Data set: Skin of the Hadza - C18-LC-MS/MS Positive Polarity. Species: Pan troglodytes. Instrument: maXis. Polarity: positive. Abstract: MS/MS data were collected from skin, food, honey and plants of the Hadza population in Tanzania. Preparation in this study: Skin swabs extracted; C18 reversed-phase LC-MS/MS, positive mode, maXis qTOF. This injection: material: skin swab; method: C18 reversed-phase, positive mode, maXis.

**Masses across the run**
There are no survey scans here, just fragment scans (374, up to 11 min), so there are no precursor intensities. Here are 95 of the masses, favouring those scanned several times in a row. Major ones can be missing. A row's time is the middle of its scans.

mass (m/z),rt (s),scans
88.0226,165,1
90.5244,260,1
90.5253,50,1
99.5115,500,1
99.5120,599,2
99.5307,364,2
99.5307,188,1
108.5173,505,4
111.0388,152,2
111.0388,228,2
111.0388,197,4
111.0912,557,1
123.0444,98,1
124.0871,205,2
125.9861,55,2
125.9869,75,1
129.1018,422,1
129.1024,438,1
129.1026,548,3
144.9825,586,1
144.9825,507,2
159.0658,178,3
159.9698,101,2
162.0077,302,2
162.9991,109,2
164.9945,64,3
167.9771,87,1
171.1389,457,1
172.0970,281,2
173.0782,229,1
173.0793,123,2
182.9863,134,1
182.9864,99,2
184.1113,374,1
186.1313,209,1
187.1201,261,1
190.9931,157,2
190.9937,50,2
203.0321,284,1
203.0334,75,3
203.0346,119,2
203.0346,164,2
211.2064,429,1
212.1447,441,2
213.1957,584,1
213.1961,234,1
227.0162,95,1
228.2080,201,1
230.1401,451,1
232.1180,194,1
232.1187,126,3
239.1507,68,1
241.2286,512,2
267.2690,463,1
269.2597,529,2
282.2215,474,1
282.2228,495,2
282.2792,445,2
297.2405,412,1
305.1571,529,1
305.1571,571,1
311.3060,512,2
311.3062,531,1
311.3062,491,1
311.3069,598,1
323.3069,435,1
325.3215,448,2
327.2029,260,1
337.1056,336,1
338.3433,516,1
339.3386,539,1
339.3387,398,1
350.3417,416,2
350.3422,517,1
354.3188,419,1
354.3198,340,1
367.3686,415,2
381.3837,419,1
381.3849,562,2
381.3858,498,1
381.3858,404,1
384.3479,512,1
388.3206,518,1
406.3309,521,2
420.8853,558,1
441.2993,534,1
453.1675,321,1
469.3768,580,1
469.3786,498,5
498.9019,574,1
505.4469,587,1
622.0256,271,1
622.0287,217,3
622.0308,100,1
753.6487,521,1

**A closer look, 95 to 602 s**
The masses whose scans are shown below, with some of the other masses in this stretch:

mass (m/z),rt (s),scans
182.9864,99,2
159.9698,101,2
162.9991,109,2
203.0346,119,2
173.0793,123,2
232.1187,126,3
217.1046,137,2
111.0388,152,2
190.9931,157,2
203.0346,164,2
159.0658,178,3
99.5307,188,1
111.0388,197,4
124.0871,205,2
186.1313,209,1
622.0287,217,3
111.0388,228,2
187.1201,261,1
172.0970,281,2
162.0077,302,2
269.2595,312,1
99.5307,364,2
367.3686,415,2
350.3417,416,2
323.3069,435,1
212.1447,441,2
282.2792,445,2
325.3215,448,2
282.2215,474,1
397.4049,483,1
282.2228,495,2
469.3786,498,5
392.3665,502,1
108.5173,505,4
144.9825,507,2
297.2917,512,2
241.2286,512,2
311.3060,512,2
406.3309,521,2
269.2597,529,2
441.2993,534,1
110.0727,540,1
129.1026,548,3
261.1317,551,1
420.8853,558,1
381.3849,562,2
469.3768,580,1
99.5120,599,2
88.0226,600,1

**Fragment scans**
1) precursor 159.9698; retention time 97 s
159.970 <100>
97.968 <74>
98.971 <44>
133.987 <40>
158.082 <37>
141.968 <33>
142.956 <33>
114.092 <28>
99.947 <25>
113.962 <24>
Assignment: Best ion formula, uncertain: C4H2NO4S+. A better scan would help confirm this. Much of the strong signal is not assigned to this ion.

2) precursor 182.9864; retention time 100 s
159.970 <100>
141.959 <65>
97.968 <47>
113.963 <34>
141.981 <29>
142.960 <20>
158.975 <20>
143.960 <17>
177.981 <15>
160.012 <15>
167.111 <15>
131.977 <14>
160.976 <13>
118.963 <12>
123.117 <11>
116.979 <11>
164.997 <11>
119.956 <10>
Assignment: Reads as inorganic or metal-containing ion.

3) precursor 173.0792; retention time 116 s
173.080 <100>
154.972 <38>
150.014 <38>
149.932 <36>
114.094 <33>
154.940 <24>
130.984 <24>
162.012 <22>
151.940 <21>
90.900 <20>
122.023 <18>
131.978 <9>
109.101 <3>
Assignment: Best ion formula, uncertain: C6H14NaO4+. This spectrum alone may not be enough to confirm it. Much of the strong signal is not assigned to this ion.

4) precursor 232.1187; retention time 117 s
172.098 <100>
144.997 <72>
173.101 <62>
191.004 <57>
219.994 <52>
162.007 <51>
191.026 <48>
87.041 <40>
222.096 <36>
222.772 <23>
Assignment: Best ion formula, uncertain: C10H18NO5+. Much of the strong signal is not assigned to this ion.

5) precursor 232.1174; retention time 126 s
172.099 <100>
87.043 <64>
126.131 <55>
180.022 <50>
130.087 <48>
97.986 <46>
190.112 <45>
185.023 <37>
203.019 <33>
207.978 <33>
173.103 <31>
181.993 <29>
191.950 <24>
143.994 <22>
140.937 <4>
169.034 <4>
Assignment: Best ion formula, uncertain: C10H18NO5+. A better scan would help confirm this.

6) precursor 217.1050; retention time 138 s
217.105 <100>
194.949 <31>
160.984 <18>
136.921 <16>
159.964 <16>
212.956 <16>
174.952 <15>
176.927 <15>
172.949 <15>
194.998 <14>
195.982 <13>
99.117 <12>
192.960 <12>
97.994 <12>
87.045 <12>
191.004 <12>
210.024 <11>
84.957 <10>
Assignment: Formula: undetermined. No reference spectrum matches.

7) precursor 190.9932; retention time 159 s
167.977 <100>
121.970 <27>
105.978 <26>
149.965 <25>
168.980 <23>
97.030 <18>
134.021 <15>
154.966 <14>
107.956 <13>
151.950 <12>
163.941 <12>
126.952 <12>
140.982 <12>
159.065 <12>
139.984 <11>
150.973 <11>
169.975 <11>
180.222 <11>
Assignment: Formula: undetermined. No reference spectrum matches.

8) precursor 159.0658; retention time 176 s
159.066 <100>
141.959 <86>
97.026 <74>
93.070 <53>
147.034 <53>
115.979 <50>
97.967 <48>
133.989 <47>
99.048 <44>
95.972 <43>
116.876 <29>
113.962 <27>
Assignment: Best ion formula, uncertain: C7H11O4+. A better scan would help confirm this. Much of the strong signal is not assigned to this ion.

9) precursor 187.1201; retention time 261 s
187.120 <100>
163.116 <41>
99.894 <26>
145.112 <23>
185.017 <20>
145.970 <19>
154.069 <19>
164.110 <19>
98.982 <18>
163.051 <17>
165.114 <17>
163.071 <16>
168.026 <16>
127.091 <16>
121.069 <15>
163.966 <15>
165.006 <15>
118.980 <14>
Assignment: Best ion formula, uncertain: C10H16N2Na+. Another ion of the same compound would help confirm this. Much of the strong signal is not assigned to this ion.

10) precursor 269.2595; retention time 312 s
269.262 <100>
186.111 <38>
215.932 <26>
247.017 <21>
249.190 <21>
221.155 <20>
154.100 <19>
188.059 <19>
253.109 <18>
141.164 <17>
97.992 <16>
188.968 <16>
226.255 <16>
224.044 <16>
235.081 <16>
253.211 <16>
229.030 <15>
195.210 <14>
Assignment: Precursor loses HNCO to 226.255. Low-mass fragments fit 141.164 C10H21+. Formula: undetermined. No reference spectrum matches.

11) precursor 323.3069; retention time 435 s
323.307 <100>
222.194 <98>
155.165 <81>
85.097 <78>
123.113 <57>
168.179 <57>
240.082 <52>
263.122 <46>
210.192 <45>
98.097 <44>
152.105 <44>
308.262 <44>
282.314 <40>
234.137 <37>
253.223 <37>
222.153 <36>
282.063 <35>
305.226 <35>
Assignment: Low-mass fragments fit 98.097 C6H12N+. Formula: undetermined. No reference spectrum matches.

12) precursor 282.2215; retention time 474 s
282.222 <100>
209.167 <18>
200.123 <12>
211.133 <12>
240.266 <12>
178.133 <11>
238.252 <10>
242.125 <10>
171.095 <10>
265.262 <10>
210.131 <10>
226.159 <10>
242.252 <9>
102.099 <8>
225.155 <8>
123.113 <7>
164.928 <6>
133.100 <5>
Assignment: Precursor loses C4H8 to 226.159. Formula: undetermined. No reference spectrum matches.

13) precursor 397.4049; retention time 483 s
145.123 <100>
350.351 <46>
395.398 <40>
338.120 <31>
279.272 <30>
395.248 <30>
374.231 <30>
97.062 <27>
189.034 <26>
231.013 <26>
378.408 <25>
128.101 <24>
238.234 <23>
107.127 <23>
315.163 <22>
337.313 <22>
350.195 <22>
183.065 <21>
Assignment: Best ion formula, uncertain: C26H53O2+. Much of the strong signal is not assigned to this ion.

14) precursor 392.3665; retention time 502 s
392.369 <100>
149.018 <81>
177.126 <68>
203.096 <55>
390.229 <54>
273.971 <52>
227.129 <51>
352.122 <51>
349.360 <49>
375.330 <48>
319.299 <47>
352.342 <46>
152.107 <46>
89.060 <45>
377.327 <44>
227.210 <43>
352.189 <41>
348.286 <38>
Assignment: Precursor loses HNCO to 349.360. Low-mass fragments fit 89.060 C4H9O2+. Commonly read as 89.060 (polyethylene glycol unit), though other structures fit. Formula: undetermined. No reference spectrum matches.

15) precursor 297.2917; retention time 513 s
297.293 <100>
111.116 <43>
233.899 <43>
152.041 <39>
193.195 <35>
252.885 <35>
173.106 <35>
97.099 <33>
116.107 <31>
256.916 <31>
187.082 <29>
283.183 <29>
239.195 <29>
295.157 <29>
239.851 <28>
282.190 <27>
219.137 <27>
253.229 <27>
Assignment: Low-mass fragments fit 111.116 C8H15+. Formula: undetermined. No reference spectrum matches.

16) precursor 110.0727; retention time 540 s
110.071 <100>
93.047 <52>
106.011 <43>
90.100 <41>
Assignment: Best ion formula, uncertain: C5H8N3+. A better scan would help confirm this.

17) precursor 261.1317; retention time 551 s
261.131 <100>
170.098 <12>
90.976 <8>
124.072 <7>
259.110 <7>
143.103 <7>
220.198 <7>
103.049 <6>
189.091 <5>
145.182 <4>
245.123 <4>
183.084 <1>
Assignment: Low-mass fragments fit 103.049 C3H7N2O2+. Formula: undetermined. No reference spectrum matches.

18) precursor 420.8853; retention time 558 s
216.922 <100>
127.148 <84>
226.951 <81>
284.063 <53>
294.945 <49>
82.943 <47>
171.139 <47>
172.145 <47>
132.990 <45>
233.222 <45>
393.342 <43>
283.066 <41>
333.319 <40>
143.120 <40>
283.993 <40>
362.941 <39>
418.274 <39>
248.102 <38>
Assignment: Low-mass fragments fit 143.120 C7H15N2O+, 127.148 C9H19+. Formula: undetermined. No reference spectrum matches.

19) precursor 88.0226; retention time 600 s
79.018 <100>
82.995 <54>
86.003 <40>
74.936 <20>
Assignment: The ion is C3H6NS+. A better scan would help confirm this. Much of the strong signal is not assigned to this ion.

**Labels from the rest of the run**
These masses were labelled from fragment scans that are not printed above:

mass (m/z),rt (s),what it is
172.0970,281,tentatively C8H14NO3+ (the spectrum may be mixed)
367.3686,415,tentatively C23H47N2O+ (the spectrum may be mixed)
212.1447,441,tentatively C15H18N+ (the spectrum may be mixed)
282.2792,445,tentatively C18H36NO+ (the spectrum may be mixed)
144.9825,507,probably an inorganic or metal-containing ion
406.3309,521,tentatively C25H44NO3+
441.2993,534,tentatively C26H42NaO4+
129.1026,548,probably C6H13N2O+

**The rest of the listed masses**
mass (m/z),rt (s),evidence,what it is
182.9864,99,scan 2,probably an inorganic or metal-containing ion
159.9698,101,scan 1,tentatively C4H2NO4S+ (the spectrum may be mixed)
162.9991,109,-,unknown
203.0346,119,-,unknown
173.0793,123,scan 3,tentatively C6H14NaO4+ (the spectrum may be mixed)
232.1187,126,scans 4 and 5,tentatively C10H18NO5+ (the spectrum may be mixed)
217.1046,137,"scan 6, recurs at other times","unknown (perhaps background, or a peak's tail)"
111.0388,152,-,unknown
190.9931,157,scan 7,unknown
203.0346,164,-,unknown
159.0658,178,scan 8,tentatively C7H11O4+ (the spectrum may be mixed)
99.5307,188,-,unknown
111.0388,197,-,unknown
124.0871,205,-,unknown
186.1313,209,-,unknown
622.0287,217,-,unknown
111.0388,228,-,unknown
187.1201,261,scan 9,tentatively C10H16N2Na+ (the spectrum may be mixed)
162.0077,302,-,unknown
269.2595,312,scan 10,unknown
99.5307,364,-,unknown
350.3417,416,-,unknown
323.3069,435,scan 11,unknown
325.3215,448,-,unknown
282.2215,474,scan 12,unknown
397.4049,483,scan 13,tentatively C26H53O2+ (the spectrum may be mixed)
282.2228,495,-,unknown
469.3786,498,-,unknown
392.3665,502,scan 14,unknown
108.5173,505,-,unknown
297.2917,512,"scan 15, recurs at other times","unknown (perhaps background, or a peak's tail)"
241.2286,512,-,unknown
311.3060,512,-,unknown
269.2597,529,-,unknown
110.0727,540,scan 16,tentatively C5H8N3+
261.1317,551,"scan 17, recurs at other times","unknown (perhaps background, or a peak's tail)"
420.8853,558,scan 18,unknown
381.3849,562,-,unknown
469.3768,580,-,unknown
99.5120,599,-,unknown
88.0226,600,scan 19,probably C3H6NS+ (the spectrum may be mixed)